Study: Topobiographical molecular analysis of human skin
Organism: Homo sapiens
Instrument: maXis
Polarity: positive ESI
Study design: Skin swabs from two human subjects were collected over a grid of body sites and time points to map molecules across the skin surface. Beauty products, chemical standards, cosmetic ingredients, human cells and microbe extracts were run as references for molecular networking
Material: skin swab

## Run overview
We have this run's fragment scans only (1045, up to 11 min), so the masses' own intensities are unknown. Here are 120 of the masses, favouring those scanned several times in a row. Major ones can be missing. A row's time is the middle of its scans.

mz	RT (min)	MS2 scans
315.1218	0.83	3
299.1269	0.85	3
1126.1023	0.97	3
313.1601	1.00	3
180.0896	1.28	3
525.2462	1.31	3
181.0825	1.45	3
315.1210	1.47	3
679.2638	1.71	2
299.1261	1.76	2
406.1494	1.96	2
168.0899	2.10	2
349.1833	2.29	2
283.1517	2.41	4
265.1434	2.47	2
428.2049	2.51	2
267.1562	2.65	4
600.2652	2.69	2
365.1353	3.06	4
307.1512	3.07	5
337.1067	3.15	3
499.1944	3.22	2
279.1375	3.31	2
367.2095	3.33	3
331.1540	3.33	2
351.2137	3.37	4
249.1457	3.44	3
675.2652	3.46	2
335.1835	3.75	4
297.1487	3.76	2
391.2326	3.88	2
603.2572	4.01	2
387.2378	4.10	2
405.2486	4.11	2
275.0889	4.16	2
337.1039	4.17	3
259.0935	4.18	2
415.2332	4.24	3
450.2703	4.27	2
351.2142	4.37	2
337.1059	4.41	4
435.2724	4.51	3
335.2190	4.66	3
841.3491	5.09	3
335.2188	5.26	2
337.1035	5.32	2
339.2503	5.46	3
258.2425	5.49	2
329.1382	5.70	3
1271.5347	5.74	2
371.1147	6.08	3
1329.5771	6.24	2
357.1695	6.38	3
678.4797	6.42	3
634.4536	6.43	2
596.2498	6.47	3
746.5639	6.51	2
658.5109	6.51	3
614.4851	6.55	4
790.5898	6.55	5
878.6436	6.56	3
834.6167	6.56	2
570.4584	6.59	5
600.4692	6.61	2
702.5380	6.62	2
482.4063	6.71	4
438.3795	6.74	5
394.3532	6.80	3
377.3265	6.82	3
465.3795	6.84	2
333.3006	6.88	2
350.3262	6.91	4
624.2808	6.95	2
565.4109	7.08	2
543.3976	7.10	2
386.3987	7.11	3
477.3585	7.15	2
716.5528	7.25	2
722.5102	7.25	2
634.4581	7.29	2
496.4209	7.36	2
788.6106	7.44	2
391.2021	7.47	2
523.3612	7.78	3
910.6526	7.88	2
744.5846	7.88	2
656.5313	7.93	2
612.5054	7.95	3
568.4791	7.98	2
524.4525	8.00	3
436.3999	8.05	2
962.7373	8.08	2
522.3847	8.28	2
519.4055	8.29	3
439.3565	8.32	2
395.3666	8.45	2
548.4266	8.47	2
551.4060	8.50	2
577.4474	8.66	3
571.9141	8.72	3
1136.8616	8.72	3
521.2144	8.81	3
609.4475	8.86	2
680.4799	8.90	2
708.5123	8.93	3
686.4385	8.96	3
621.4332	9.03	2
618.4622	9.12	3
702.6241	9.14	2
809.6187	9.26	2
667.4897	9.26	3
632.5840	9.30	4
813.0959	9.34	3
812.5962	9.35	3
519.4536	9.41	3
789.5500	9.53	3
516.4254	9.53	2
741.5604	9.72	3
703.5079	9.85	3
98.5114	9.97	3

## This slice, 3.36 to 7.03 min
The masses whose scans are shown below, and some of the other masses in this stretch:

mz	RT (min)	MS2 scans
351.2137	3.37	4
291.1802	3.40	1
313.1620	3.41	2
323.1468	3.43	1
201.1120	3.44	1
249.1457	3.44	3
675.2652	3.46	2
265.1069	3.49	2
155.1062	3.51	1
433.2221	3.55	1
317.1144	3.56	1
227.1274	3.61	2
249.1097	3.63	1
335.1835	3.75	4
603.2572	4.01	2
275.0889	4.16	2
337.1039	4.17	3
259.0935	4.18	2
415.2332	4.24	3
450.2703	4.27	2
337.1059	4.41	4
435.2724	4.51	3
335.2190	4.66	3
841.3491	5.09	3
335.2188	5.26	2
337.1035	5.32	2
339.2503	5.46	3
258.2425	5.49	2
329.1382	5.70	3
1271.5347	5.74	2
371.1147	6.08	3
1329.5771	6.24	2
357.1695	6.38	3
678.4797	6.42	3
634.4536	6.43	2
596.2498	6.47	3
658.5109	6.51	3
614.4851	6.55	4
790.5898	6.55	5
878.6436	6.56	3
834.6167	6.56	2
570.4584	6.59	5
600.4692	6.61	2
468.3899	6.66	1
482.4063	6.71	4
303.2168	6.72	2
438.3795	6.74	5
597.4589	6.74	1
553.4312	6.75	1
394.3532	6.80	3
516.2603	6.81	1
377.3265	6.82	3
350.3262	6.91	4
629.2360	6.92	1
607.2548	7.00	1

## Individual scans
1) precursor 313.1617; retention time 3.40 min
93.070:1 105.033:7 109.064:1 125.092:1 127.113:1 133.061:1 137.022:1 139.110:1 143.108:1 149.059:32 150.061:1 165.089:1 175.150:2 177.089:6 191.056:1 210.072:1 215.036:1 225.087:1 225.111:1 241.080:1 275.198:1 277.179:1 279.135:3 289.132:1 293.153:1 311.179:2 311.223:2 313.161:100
Ion C14H26NaO6+, likely [M+Na]+ of C14H26O6; structure open. Estimated probability 0.91. Likely class: Fatty Acyls. This ion alone may not settle the call.
Fragment ions:
  m/z 93.070 C7H9+
  m/z 105.033 C7H5O+
  m/z 143.108 C8H15O2+
  m/z 149.059 C9H9O2+
  m/z 313.161 C14H26NaO6+ (precursor)

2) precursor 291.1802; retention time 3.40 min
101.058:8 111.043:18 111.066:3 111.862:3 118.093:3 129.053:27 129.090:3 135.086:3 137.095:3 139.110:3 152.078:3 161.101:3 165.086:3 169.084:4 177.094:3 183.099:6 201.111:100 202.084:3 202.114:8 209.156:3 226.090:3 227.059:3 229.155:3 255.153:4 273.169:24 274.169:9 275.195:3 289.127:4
Comes out with scan 1, and the two masses fit one molecule, C14H26O6, as [M+Na]+ there and [M+H]+ here. So this ion is probably C14H27O6+.
Fragment ions:
  m/z 101.058 C5H9O2+
  m/z 111.043 C6H7O2+
  m/z 129.053 C6H9O3+
  m/z 201.111 C10H17O4+ loss of C4H10O2
  m/z 273.169 C14H25O5+ loss of H2O
Possible structures for C14H26O6 [M+H]+ (probability):
  bis(2-hydroxybutyl) hexanedioate, CCC(O)COC(=O)CCCCC(=O)OCC(O)CC: 0.09
  bis(3-hydroxybutyl) hexanedioate, CC(O)CCOC(=O)CCCCC(=O)OCCC(C)O: 0.08
  bis(3-hydroxy-2-methylpropyl) hexanedioate, CC(CO)COC(=O)CCCCC(=O)OCC(C)CO: 0.03
  something else: 0.80

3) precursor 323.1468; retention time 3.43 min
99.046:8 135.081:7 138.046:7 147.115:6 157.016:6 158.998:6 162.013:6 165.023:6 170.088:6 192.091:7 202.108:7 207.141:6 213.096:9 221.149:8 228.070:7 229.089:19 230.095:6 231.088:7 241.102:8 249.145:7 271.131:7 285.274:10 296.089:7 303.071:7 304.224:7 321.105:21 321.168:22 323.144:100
Best ion formula, uncertain: C15H24NaO6+. The call may need more than this one scan.

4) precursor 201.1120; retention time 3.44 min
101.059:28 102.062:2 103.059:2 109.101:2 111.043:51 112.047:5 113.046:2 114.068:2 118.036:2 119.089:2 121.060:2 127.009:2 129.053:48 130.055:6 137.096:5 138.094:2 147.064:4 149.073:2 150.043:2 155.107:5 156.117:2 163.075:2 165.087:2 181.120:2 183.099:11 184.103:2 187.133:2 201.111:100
The ion is C10H17O4+. Estimated probability 1.00.
Fragment ions:
  m/z 101.059 C5H9O2+
  m/z 109.101 C8H13+ loss of C2H4O4
  m/z 111.043 C6H7O2+ loss of C4H10O2
  m/z 129.053 C6H9O3+ loss of C4H8O
  m/z 137.096 C9H13O+ loss of CH2O2 + H2O
  m/z 147.064 C6H11O4+ loss of C4H6
  m/z 155.107 C9H15O2+ loss of CH2O2
  m/z 183.099 C10H15O3+ loss of H2O
  m/z 201.111 C10H17O4+ (precursor)

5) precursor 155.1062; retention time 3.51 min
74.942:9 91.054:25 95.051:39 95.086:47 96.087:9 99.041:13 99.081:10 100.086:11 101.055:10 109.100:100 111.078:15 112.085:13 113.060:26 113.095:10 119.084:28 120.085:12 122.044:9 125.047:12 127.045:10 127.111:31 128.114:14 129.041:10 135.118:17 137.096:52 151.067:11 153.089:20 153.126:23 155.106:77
The ion is C9H15O2+. Estimated probability 1.00.
Fragment ions:
  m/z 91.054 C7H7+
  m/z 95.086 C7H11+ loss of C2H4O2
  m/z 99.081 C6H11O+ loss of C3H4O
  m/z 109.100 C8H13+ loss of CH2O2
  m/z 113.060 C6H9O2+ loss of C3H6
  m/z 113.095 C7H13O+ loss of C2H2O
  m/z 119.084 C9H11+ loss of 2 H2O
  m/z 127.111 C8H15O+ loss of CO
  m/z 137.096 C9H13O+ loss of H2O
  m/z 155.106 C9H15O2+ (precursor)
Possible structures for C9H14O2 [M+H]+ (probability):
  5-pentyl-3H-furan-2-one, CCCCCC1=CCC(=O)O1: 0.07
  Octahydrocoumarin, trans-(-)-, O=C1CCC2CCCCC2O1: 0.05
  CCCCC1C=CCC(=O)O1 (in silico): 0.04
  something else: 0.84

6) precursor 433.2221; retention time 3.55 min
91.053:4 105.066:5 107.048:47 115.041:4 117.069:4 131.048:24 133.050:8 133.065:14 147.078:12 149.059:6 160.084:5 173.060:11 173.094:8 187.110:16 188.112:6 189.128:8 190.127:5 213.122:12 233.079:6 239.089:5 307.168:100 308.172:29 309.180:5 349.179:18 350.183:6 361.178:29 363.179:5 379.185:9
Ion C24H33O7+, likely [M+H]+ of C24H32O7; structure open. Estimated probability 0.97.
Fragment ions:
  m/z 91.053 C7H7+
  m/z 107.048 C7H7O+
  m/z 117.069 C9H9+
  m/z 131.048 C9H7O+
  m/z 133.065 C9H9O+
  m/z 147.078 C10H11O+
  m/z 149.059 C9H9O2+
  m/z 173.060 C11H9O2+
  m/z 173.094 C12H13O+
  m/z 187.110 C13H15O+
  m/z 189.128 C13H17O+
  m/z 233.079 C13H13O4+
  m/z 239.089 C12H15O5+
  m/z 307.168 C21H23O2+
  m/z 309.180 C21H25O2+
  m/z 349.179 C23H25O3+
  m/z 361.178 C24H25O3+
  m/z 363.179 C20H27O6+ loss of C4H6O
  m/z 379.185 C24H27O4+ loss of 3 H2O

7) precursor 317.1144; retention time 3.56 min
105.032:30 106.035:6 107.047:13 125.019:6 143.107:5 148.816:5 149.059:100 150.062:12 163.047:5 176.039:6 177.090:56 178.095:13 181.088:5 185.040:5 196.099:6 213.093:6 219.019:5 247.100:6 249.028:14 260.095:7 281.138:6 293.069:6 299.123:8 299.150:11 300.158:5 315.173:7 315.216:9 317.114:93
Best ion formula, uncertain: C19H18NaO3+. This ion alone may not settle the call. Estimated probability 0.70.
Fragment ions:
  m/z 125.019 C4H6NaO3+
  m/z 149.059 C9H9O2+
  m/z 177.090 C11H13O2+
  m/z 317.114 C19H18NaO3+ (precursor)

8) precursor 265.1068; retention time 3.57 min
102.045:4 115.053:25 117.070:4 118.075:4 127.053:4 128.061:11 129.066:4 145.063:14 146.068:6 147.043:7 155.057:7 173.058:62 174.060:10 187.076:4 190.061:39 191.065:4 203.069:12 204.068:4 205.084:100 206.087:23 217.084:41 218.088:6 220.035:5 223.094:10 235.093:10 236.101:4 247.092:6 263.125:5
The ion is C14H17O5+. Estimated probability 1.00.
Fragment ions:
  m/z 115.053 C9H7+
  m/z 117.070 C9H9+
  m/z 127.053 C10H7+
  m/z 145.063 C10H9O+
  m/z 147.043 C9H7O2+
  m/z 173.058 C11H9O2+ loss of C3H8O3
  m/z 187.076 C12H11O2+ loss of C2H6O3
  m/z 203.069 C12H11O3+ loss of C2H6O2
  m/z 205.084 C12H13O3+ loss of C2H4O2
  m/z 217.084 C13H13O3+ loss of CH4O2
  m/z 223.094 C12H15O4+ loss of C2H2O
  m/z 235.093 C13H15O4+ loss of CH2O

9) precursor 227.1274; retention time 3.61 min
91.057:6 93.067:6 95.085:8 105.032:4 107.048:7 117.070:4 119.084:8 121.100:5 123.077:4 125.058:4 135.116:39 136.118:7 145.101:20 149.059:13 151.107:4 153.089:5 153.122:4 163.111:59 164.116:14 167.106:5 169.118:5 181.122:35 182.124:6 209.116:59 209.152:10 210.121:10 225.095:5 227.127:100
Ion C12H19O4+, likely [M+H]+ of C12H18O4; structure open. Estimated probability 0.92.
Fragment ions:
  m/z 95.085 C7H11+
  m/z 105.032 C7H5O+
  m/z 107.048 C7H7O+
  m/z 117.070 C9H9+
  m/z 119.084 C9H11+
  m/z 121.100 C9H13+
  m/z 125.058 C7H9O2+
  m/z 135.116 C10H15+ loss of C2H4O4
  m/z 145.101 C11H13+
  m/z 149.059 C9H9O2+
  m/z 153.089 C9H13O2+ loss of C3H6O2
  m/z 163.111 C11H15O+ loss of CH2O2 + H2O
  m/z 167.106 C10H15O2+ loss of C2H4O2
  m/z 181.122 C11H17O2+ loss of CH2O2
  m/z 209.116 C12H17O3+ loss of H2O
  m/z 227.127 C12H19O4+ (precursor)

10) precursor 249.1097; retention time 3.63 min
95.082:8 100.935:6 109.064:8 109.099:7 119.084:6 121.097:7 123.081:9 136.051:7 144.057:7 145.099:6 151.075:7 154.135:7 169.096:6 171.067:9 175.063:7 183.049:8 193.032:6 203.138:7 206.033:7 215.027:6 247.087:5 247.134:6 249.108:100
Appears at about the same time as scan 9, and together they fit one molecule, C12H18O4, as [M+H]+ there and [M+Na]+ here. That would make the ion C12H18NaO4+.
Fragment ions:
  m/z 109.064 C7H9O+
  m/z 123.081 C8H11O+
  m/z 151.075 C9H11O2+ loss of C3H7NaO2
  m/z 249.108 C12H18NaO4+ (precursor)

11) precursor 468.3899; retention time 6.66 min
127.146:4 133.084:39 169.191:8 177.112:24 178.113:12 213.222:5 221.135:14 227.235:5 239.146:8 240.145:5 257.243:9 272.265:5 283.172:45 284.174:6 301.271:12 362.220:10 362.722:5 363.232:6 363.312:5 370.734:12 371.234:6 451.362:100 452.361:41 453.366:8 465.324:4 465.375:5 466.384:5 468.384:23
The ion is C24H54NO7+. Estimated probability 0.97. Likely class: Organooxygen compounds.
Fragment ions:
  m/z 127.146 C9H19+
  m/z 213.222 C14H29O+
  m/z 227.235 C15H31O+
  m/z 239.146 C10H23O6+
  m/z 240.145 C9H22NO6+
  m/z 257.243 C16H33O2+
  m/z 283.172 C12H27O7+
  m/z 451.362 C24H51O7+ loss of NH3
  m/z 452.361 C23H50NO7+ loss of CH4
  m/z 468.384 C24H54NO7+ (precursor)

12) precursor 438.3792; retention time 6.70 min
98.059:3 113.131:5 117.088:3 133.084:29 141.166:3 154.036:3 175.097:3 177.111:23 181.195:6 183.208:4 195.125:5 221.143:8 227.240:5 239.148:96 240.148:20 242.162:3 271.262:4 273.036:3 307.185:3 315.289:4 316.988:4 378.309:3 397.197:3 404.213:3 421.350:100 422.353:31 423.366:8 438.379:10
Ion C23H52NO6+, likely [M+NH4]+ of C23H48O6; structure open. Estimated probability 0.93. Likely class: Organooxygen compounds.
Fragment ions:
  m/z 113.131 C8H17+
  m/z 181.195 C13H25+
  m/z 183.208 C13H27+
  m/z 239.148 C10H23O6+
  m/z 421.350 C23H49O6+ loss of NH3
  m/z 438.379 C23H52NO6+ (precursor)
Possible structures for C23H48O6 [M+NH4]+ (probability):
  2-[2-[2-[2-(2-tridecoxyethoxy)ethoxy]ethoxy]ethoxy]ethanol, CCCCCCCCCCCCCOCCOCCOCCOCCOCCO: 0.37
  CCCCCCCCCCC(C)COCCOCCOCCOCCOCCO (in silico): 0.03
  something else: 0.60

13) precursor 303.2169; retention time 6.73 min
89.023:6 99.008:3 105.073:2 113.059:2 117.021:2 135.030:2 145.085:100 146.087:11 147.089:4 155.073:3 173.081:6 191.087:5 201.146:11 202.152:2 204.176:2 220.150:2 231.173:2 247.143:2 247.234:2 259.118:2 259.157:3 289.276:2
Ion C16H31O5+, likely [M+H]+ of C16H30O5; structure open. Estimated probability 0.94.
Fragment ions:
  m/z 89.023 C3H5O3+
  m/z 145.085 C7H13O3+
  m/z 173.081 C8H13O4+
  m/z 201.146 C11H21O3+
Possible structures for C16H30O5 [M+H]+ (probability):
  dibutyl 2-butoxybutanedioate, CCCCOC(=O)CC(OCCCC)C(=O)OCCCC: 0.31
  bis(2-methylpropyl) 2-(2-methylpropoxy)butanedioate, CC(C)COC(=O)CC(OCC(C)C)C(=O)OCC(C)C: 0.08
  something else: 0.61

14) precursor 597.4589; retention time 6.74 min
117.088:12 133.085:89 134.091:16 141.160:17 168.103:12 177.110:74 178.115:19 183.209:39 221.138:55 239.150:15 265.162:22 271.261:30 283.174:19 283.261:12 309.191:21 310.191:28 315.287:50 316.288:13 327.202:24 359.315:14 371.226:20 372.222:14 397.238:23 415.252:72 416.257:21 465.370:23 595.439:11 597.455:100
Ion C31H65O10+, likely [M+H]+ of C31H64O10; structure open. Estimated probability 0.90. Likely class: Organooxygen compounds.
Fragment ions:
  m/z 133.085 C6H13O3+
  m/z 177.110 C8H17O4+
  m/z 183.209 C13H27+
  m/z 221.138 C10H21O5+
  m/z 239.150 C10H23O6+
  m/z 265.162 C12H25O6+
  m/z 271.261 C17H35O2+
  m/z 283.174 C12H27O7+
  m/z 283.261 C18H35O2+
  m/z 309.191 C14H29O7+
  m/z 315.287 C19H39O3+
  m/z 327.202 C14H31O8+
  m/z 359.315 C21H43O4+
  m/z 371.226 C16H35O9+
  m/z 397.238 C18H37O9+
  m/z 415.252 C18H39O10+
  m/z 465.370 C25H53O7+
  m/z 597.455 C31H65O10+ (precursor)
Possible structures for C31H64O10 [M+H]+ (probability):
  CCCCCCCCCCCCCOCCOCCOCCOCCOCCOCCOCCOCCOCCO: 0.16
  CC(C)CCCCCCCCCCOCCOCCOCCOCCOCCOCCOCCOCCOCCO: 0.05
  something else: 0.79

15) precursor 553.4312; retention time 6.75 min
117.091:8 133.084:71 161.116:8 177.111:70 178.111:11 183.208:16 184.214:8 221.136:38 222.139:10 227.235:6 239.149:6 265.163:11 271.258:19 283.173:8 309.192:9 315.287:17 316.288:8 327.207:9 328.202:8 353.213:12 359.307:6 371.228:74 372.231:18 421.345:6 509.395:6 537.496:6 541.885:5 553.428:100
Ion C29H61O9+, likely [M+H]+ of C29H60O9; structure open. Estimated probability 0.93. Likely class: Organooxygen compounds.
Fragment ions:
  m/z 117.091 C6H13O2+
  m/z 133.084 C6H13O3+
  m/z 161.116 C8H17O3+
  m/z 177.111 C8H17O4+
  m/z 183.208 C13H27+
  m/z 221.136 C10H21O5+
  m/z 227.235 C15H31O+
  m/z 239.149 C10H23O6+
  m/z 265.163 C12H25O6+
  m/z 283.173 C12H27O7+
  m/z 309.192 C14H29O7+
  m/z 315.287 C19H39O3+
  m/z 353.213 C16H33O8+
  m/z 371.228 C16H35O9+
  m/z 553.428 C29H61O9+ (precursor)
Possible structures for C29H60O9 [M+H]+ (probability):
  CCCCCCCCCCCCCOCCOCCOCCOCCOCCOCCOCCOCCO: 0.36
  CC(C)CCCCCCCCCCOCCOCCOCCOCCOCCOCCOCCOCCO: 0.05
  something else: 0.59

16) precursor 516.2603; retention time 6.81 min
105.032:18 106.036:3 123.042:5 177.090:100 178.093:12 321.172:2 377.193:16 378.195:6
Ion C28H38NO8+, likely [M+NH4]+ of C28H34O8; structure open. Estimated probability 0.91. Likely class: Benzene and substituted derivatives.
Fragment ions:
  m/z 105.032 C7H5O+
  m/z 123.042 C7H7O2+
  m/z 177.090 C11H13O2+
  m/z 377.193 C21H29O6+

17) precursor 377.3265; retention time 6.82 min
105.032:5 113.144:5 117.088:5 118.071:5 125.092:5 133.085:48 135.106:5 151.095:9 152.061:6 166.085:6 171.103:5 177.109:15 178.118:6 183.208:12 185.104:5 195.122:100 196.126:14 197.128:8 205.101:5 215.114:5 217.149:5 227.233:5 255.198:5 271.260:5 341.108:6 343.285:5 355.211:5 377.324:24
Ion C21H45O5+, likely [M+H]+ of C21H44O5; structure open. Estimated probability 0.91. Likely class: Organooxygen compounds.
Fragment ions:
  m/z 151.095 C6H15O4+
  m/z 183.208 C13H27+
  m/z 195.122 C8H19O5+
  m/z 227.233 C15H31O+
  m/z 271.260 C17H35O2+
  m/z 343.285 C20H39O4+
  m/z 377.324 C21H45O5+ (precursor)
Possible structures for C21H44O5 [M+H]+ (probability):
  2-[2-[2-(2-tridecoxyethoxy)ethoxy]ethoxy]ethanol, CCCCCCCCCCCCCOCCOCCOCCOCCO: 0.38
  2-[2-[2-(2-tridecan-6-yloxyethoxy)ethoxy]ethoxy]ethanol, CCCCCCCC(CCCCC)OCCOCCOCCOCCO: 0.04
  something else: 0.58

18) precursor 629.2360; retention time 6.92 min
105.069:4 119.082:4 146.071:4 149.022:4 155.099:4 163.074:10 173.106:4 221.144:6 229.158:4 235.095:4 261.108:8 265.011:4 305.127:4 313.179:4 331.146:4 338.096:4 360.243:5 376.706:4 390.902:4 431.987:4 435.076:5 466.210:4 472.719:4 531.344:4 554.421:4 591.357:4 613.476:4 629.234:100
Ion C34H38NaO10+, likely [M+Na]+ of C34H38O10; structure open. Estimated probability 0.91. Likely class: Benzene and substituted derivatives. This ion alone may not settle the call.
Fragment ions:
  m/z 163.074 C10H11O2+
  m/z 229.158 C16H21O+
  m/z 629.234 C34H38NaO10+ (precursor)

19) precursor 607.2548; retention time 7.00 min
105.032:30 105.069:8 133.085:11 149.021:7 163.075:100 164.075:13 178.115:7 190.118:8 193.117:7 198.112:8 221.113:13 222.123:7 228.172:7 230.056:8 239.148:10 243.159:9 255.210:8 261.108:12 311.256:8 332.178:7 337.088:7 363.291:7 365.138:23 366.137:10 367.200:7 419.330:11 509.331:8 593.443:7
Elutes with scan 18, and together they fit one molecule, C34H38O10, as [M+Na]+ there and [M+H]+ here. So this ion is probably C34H39O10+.
Fragment ions:
  m/z 105.032 C7H5O+
  m/z 105.069 C8H9+
  m/z 149.021 C8H5O3+
  m/z 163.075 C10H11O2+
  m/z 239.148 C10H23O6+
  m/z 243.159 C13H23O4+
  m/z 255.210 C19H27+
  m/z 261.108 C15H17O4+
  m/z 337.088 C16H17O8+
  m/z 365.138 C22H21O5+
  m/z 367.200 C27H27O+

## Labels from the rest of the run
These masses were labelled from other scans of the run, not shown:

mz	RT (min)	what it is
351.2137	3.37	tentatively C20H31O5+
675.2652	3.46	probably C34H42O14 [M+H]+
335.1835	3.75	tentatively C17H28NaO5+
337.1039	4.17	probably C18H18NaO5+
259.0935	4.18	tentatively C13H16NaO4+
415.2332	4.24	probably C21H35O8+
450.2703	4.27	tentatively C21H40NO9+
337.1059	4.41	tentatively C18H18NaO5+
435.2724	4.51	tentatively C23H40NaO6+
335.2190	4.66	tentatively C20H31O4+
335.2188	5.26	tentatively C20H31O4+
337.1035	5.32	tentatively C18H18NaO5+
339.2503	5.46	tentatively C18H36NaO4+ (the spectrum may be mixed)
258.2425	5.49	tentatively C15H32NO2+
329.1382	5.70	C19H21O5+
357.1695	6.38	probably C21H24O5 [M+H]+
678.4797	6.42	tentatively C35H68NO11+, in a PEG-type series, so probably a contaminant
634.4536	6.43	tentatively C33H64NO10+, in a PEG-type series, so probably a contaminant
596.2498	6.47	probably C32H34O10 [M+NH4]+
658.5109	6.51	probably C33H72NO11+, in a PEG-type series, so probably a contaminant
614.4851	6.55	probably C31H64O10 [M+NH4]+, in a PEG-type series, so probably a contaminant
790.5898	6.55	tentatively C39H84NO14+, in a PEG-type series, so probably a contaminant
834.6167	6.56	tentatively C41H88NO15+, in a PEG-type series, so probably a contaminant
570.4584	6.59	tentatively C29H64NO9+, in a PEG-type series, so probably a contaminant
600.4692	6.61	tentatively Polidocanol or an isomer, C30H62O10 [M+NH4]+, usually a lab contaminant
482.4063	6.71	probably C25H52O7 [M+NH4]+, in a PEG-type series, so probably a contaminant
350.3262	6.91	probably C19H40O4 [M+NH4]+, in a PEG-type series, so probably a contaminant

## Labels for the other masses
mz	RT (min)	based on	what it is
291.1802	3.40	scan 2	probably C14H26O6 [M+H]+
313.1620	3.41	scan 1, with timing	probably [M+Na]+ of the molecule that gives 291.1802 (C14H26O6)
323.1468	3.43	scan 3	tentatively C15H24NaO6+
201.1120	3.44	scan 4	C10H17O4+
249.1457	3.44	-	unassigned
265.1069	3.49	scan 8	C14H17O5+
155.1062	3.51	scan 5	C9H15O2+
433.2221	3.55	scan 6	probably C24H32O7 [M+H]+
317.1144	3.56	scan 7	tentatively C19H18NaO3+
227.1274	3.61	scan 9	probably C12H18O4 [M+H]+
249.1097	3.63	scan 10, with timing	probably [M+Na]+ of the molecule that gives 227.1274 (C12H18O4)
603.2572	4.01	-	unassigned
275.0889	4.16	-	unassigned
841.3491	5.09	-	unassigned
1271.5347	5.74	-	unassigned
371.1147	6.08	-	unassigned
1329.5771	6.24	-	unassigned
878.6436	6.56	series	likely a PEG-type polymer or detergent, in a series 44.026 Da apart in neutral mass
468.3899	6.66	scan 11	C24H54NO7+, in a PEG-type series, so probably a contaminant
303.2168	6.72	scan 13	probably C16H30O5 [M+H]+
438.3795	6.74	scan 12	probably C23H48O6 [M+NH4]+, in a PEG-type series, so probably a contaminant
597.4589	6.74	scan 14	probably C31H64O10 [M+H]+, in a PEG-type series, so probably a contaminant
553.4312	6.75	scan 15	probably C29H60O9 [M+H]+, in a PEG-type series, so probably a contaminant
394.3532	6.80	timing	probably [M+NH4]+ of the molecule that gives 377.3265 (C21H44O5), in a PEG-type series, so probably a contaminant
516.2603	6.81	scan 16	probably C28H34O8 [M+NH4]+
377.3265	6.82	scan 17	probably C21H44O5 [M+H]+, in a PEG-type series, so probably a contaminant
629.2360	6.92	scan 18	probably C34H38O10 [M+Na]+
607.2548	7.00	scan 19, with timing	probably [M+H]+ of the molecule that gives 629.2360 (C34H38O10)

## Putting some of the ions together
- At 3.40 min, 2 masses probably come from one molecule, C14H26O6: 291.1802 [M+H]+ and 313.1620 [M+Na]+.
- At 3.61 min, 2 masses probably come from one molecule, C12H18O4: 227.1274 [M+H]+ and 249.1097 [M+Na]+.
- At 6.82 min, 2 masses probably come from one molecule, C21H44O5, in a PEG-type series, so probably a contaminant: 377.3265 [M+H]+ and 394.3532 [M+NH4]+.
- At 6.92 min, 2 masses probably come from one molecule, C34H38O10: 629.2360 [M+Na]+ and 607.2548 [M+H]+.